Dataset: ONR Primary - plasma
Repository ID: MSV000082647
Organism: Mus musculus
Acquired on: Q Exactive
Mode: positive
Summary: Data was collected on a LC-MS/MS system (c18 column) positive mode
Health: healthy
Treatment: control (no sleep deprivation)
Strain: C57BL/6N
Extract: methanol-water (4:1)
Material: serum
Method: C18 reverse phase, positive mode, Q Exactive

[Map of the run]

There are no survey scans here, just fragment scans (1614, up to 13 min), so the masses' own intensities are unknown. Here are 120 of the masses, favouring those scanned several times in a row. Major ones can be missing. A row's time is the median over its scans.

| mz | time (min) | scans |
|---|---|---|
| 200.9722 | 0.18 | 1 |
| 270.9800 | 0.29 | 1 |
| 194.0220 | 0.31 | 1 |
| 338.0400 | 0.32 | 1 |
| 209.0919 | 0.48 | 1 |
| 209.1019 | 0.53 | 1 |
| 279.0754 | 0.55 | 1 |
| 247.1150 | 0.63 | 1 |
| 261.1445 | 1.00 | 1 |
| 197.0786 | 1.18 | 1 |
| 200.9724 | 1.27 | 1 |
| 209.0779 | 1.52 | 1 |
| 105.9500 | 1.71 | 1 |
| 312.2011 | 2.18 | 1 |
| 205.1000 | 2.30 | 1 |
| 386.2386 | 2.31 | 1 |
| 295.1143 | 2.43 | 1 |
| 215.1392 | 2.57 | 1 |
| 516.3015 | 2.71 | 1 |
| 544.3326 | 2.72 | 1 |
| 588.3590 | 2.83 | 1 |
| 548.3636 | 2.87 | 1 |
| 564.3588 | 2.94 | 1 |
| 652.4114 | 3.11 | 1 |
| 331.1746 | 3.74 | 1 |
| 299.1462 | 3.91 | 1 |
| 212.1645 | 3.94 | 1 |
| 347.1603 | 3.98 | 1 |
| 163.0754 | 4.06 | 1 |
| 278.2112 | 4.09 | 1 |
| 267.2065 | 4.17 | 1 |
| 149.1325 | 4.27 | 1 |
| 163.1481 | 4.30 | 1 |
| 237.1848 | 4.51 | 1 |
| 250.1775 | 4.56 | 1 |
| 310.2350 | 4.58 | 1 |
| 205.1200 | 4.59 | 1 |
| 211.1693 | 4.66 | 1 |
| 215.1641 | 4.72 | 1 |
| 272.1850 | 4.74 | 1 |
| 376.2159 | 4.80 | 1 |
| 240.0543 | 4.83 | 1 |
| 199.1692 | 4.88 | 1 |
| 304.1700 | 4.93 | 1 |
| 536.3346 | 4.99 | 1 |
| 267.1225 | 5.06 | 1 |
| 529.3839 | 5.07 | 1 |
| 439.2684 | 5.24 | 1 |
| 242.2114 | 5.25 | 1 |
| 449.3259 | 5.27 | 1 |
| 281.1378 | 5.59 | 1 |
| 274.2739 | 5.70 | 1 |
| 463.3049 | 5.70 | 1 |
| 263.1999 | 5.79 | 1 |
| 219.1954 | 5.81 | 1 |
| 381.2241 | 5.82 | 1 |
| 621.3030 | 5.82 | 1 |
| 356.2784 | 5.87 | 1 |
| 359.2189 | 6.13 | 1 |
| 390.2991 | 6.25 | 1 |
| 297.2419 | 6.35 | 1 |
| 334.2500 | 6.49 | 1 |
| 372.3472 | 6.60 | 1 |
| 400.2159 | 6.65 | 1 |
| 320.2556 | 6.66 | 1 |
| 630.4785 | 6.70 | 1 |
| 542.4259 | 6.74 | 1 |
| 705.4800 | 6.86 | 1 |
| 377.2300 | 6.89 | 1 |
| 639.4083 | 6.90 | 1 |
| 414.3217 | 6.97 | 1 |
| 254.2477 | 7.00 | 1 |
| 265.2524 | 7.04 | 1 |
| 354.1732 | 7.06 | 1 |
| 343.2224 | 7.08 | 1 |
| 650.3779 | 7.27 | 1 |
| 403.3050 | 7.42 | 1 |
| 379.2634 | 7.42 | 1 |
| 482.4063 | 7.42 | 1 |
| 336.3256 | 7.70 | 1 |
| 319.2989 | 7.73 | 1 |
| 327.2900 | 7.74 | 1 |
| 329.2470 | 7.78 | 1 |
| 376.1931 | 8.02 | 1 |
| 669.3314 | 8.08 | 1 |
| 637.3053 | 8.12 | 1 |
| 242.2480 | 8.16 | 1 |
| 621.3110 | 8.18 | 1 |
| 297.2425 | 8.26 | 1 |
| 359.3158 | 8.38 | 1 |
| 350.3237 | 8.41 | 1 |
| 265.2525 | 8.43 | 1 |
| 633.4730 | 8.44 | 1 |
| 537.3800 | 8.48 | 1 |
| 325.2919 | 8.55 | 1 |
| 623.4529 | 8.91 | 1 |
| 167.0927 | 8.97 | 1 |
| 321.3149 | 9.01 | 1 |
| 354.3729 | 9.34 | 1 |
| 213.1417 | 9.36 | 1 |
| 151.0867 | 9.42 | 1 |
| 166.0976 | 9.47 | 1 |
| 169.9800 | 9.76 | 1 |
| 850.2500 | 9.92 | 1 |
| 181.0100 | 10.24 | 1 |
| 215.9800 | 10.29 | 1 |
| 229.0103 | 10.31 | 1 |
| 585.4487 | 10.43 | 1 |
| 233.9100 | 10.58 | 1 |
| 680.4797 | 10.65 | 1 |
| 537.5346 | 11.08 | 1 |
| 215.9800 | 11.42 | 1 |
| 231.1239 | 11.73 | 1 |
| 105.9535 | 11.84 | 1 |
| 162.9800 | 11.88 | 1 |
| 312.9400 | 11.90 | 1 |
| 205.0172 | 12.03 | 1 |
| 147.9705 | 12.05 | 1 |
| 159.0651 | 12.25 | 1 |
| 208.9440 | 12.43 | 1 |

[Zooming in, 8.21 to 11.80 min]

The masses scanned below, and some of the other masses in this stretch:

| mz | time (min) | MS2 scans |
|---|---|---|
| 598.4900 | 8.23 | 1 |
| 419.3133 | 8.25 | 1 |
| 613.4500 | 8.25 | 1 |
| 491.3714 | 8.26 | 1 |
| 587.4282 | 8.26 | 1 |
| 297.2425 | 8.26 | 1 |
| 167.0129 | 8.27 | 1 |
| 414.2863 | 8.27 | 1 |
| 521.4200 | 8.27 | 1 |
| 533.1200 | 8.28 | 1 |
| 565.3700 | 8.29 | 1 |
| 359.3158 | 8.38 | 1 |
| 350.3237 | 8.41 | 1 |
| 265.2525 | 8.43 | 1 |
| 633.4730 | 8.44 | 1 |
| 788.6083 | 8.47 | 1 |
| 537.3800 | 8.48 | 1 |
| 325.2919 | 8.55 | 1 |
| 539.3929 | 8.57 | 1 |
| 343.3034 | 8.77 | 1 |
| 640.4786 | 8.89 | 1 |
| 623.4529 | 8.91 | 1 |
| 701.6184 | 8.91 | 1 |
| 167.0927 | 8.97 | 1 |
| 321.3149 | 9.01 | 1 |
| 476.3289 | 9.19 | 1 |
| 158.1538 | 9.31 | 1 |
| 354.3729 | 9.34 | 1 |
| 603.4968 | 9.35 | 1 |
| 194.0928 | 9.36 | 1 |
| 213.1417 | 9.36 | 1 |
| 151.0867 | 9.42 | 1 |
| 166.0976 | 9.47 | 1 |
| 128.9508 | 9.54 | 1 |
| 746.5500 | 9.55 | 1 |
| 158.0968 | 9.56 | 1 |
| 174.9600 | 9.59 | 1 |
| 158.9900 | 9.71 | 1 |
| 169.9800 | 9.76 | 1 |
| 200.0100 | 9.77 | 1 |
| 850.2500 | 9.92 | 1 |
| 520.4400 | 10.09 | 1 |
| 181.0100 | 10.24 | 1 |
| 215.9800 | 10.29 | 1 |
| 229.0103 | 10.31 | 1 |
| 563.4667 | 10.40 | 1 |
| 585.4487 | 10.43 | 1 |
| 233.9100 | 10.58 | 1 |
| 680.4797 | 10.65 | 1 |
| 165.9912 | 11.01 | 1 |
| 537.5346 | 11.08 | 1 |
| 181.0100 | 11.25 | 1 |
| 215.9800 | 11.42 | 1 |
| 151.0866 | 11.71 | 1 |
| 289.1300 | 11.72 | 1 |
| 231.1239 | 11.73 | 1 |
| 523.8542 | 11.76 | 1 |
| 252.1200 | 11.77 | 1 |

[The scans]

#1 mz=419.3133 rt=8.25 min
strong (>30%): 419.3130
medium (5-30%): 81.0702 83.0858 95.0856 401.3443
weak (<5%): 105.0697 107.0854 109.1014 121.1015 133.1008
Ion C24H44NaO4+, likely [M+Na]+ of C24H44O4; structure open. This scan alone may not settle the call. Estimated probability 0.82.
Peaks: 419.3130: precursor | 133.1008: C10H13+ | 121.1015: C9H13+ | 109.1014: C8H13+ | 107.0854: C8H11+ | 105.0697: C8H9+ | 95.0856: C7H11+ | 83.0858: C6H11+ | 81.0702: C6H9+

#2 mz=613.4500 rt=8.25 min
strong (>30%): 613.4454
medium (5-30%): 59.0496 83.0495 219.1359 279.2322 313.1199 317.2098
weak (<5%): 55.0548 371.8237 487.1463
Fragments with one fitting formula: 83.0495 C5H7O+, 59.0496 C3H7O+, 55.0548 C4H7+. No confident formula. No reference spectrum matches.

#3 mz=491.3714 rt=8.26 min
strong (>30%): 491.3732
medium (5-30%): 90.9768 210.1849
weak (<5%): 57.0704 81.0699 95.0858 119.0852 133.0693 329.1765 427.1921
Fragments with one fitting formula: 119.0852 C9H11+, 95.0858 C7H11+, 81.0699 C6H9+, 57.0704 C4H9+. No confident formula. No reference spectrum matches.

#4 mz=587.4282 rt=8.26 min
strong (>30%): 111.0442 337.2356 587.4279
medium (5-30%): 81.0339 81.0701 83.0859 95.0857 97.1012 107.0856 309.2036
Fragments with one fitting formula: 111.0442 C6H7O2+, 107.0856 C8H11+, 97.1012 C7H13+, 95.0857 C7H11+, 83.0859 C6H11+, 81.0701 C6H9+, 81.0339 C5H5O+. No confident formula. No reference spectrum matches.

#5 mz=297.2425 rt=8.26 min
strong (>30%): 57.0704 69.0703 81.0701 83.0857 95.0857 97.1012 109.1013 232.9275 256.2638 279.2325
Composition C18H33O3+; not identified further. Estimated probability 1.00.
Peaks: 279.2325: C18H31O2+ | 109.1013: C8H13+ | 97.1012: C7H13+ | 95.0857: C7H11+ | 83.0857: C6H11+ | 81.0701: C6H9+ | 69.0703: C5H9+ | 57.0704: C4H9+

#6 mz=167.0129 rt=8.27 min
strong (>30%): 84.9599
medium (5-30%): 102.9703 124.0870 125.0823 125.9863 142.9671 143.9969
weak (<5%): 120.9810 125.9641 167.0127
Likely inorganic or metal-containing ion. Estimated probability 0.80.

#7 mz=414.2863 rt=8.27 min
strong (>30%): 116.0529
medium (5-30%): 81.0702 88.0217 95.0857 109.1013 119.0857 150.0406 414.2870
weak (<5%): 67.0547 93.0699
Fragments with one fitting formula: 119.0857 C9H11+, 109.1013 C8H13+, 95.0857 C7H11+, 81.0702 C6H9+. Candidate ion formulas, none certain: C23H44NOS2+ 0.18. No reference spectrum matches.

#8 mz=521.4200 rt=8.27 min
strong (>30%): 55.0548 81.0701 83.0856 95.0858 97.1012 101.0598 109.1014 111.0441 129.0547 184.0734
Formula only (level 4): C32H56O5, [M+H]+.
Peaks: 129.0547: C6H9O3+ | 111.0441: C6H7O2+ | 109.1014: C8H13+ | 101.0598: C5H9O2+ | 97.1012: C7H13+ | 95.0858: C7H11+ | 83.0856: C6H11+ | 81.0701: C6H9+ | 55.0548: C4H7+

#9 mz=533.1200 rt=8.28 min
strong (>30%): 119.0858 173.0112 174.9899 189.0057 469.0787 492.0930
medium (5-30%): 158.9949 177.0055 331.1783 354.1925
Fragments with one fitting formula: 119.0858 C9H11+. No confident formula. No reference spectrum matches.

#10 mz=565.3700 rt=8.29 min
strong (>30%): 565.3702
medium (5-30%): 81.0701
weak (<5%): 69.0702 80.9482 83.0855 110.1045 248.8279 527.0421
Ion formula probably C30H54NaO8+. This ion alone may not settle the call.

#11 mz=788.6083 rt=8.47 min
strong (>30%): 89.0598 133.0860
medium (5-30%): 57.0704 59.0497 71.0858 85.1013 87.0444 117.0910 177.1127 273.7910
Ion C40H86NO13+, likely [M+NH4]+ of C40H82O13; structure open. Estimated probability 0.97.
Chance of each structure for C40H82O13 [M+NH4]+: CCCCCCCCCCCCCCCCOCCOCCOCCOCCOCCOCCOCCOCCOCCOCCOCCOCCO (48%) | CCCCCCCCCCCCC(CC)COCCOCCOCCOCCOCCOCCOCCOCCOCCOCCOCCOCCO (3%) | none of these (49%)
Peaks: 177.1127: C8H17O4+ | 133.0860: C6H13O3+ | 117.0910: C6H13O2+ | 89.0598: C4H9O2+ | 87.0444: C4H7O2+ | 85.1013: C6H13+ | 71.0858: C5H11+ | 59.0497: C3H7O+ | 57.0704: C4H9+

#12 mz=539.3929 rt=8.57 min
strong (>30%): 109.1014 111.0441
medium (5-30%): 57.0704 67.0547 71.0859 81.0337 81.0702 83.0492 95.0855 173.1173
Level 4: C31H54O7 | [M+H]+.
Peaks: 173.1173: C9H17O3+ | 111.0441: C6H7O2+ | 109.1014: C8H13+ | 95.0855: C7H11+ | 83.0492: C5H7O+ | 81.0702: C6H9+ | 81.0337: C5H5O+ | 71.0859: C5H11+ | 67.0547: C5H7+ | 57.0704: C4H9+

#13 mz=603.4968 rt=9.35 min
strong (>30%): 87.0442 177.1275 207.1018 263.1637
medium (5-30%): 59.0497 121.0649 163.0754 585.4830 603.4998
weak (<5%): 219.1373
C38H67O5+ fits the precursor's mass; [M+H]+ of C38H66O5. Structure not assigned.
Peaks: 603.4998: precursor | 263.1637: C16H23O3+ | 219.1373: C14H19O2+ | 207.1018: C12H15O3+ | 177.1275: C12H17O+ | 163.0754: C10H11O2+ | 121.0649: C8H9O+ | 87.0442: C4H7O2+ | 59.0497: C3H7O+

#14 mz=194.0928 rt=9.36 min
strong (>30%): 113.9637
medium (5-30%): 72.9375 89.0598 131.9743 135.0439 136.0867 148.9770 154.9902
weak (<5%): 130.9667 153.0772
Ion formula probably C9H12N3O2+. This ion alone may not settle the call. Some main peaks are unassigned, so the spectrum may be mixed.

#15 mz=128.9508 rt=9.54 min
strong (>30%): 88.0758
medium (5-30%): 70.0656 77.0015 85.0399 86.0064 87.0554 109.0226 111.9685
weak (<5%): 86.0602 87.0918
No confident formula. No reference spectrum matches.

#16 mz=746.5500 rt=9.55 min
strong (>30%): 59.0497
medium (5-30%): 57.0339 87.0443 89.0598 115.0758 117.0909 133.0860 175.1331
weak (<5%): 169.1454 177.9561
Candidate ion formulas, none certain: C51H72NO3+ 0.59. Under C51H72NO3+: fragment formulas: 175.1331 C9H19O3+, 117.0909 C6H13O2+, 115.0758 C6H11O2+, 87.0443 C4H7O2+, 59.0497 C3H7O+, 57.0339 C3H5O+. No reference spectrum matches.

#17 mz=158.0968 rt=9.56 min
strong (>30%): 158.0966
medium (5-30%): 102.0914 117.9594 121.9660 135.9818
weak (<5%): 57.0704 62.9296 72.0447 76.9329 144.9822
Likely inorganic or metal-containing ion. This scan alone may not settle the call. Estimated probability 0.76.

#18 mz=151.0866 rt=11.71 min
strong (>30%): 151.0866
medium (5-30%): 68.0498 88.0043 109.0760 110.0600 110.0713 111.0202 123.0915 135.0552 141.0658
Composition C8H11N2O+; not identified further. Estimated probability 0.97.
Peaks: 151.0866: precursor | 135.0552: C7H7N2O+ | 123.0915: C7H11N2+ | 110.0600: C6H8NO+ | 109.0760: C6H9N2+ | 68.0498: C4H6N+

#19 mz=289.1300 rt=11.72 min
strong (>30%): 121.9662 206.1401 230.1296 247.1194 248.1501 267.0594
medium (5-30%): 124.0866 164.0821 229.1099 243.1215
Precursor loses C2H2O to 247.1194, C2H4O2 to 229.1099. Fragments with one fitting formula: 124.0866 C6H10N3+. No confident formula. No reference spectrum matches.

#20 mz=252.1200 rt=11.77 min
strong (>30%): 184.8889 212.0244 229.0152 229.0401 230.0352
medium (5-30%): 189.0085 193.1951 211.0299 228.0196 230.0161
No confident formula. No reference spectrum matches.

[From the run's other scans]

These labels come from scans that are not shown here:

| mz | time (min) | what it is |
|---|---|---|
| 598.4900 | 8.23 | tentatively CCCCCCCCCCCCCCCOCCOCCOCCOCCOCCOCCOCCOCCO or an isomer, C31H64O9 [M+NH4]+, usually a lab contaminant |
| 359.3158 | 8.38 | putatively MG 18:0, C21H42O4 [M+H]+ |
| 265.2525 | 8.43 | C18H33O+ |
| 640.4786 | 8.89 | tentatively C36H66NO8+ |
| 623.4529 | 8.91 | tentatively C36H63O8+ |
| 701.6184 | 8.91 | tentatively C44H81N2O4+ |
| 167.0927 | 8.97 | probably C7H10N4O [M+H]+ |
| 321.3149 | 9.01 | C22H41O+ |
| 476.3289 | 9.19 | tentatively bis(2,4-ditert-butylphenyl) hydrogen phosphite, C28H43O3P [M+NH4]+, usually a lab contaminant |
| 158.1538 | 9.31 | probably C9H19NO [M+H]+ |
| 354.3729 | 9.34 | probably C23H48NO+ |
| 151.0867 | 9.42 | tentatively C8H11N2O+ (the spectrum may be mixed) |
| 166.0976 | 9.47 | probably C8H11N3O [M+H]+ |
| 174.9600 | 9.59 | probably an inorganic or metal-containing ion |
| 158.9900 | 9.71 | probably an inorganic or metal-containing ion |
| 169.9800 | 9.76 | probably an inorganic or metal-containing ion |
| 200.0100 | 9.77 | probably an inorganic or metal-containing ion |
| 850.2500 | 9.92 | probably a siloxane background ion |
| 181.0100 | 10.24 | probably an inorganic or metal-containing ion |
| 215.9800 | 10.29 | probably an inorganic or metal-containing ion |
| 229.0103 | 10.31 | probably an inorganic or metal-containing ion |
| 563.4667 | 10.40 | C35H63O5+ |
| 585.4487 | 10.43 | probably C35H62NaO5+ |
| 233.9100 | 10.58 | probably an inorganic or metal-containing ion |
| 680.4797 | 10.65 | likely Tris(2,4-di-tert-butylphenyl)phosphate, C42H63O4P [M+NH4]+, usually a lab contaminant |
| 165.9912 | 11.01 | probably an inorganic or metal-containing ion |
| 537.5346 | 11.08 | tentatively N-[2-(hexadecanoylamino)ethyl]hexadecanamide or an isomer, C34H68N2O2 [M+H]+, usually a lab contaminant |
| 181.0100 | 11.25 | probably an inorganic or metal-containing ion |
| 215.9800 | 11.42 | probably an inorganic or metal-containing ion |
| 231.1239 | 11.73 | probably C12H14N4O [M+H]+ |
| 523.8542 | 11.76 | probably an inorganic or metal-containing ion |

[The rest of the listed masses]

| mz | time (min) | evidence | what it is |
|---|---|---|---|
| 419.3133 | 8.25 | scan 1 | probably C24H44O4 [M+Na]+ |
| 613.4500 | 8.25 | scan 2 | unassigned |
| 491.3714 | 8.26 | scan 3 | unassigned |
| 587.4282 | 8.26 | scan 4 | unassigned |
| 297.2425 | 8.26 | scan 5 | C18H33O3+ |
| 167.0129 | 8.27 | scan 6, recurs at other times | probably an inorganic or metal-containing ion (perhaps background, or a peak's tail) |
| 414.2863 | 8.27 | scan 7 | unassigned |
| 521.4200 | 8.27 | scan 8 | probably C32H56O5 [M+H]+ |
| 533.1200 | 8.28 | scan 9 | unassigned |
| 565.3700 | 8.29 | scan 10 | tentatively C30H54NaO8+ |
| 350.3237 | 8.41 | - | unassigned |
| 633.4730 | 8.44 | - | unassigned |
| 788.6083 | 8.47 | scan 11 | probably C40H82O13 [M+NH4]+ |
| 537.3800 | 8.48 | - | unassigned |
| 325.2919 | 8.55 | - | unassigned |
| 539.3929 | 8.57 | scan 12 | probably C31H54O7 [M+H]+ |
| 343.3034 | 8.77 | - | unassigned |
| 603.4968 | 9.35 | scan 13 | probably C38H66O5 [M+H]+ |
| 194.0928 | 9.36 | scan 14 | tentatively C9H12N3O2+ (the spectrum may be mixed) |
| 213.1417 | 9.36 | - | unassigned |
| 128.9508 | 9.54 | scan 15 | unassigned |
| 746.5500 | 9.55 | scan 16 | unassigned |
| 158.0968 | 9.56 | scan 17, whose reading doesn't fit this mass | unassigned |
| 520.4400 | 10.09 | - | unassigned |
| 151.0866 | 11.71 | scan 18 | C8H11N2O+ |
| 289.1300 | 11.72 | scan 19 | unassigned |
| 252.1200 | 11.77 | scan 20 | unassigned |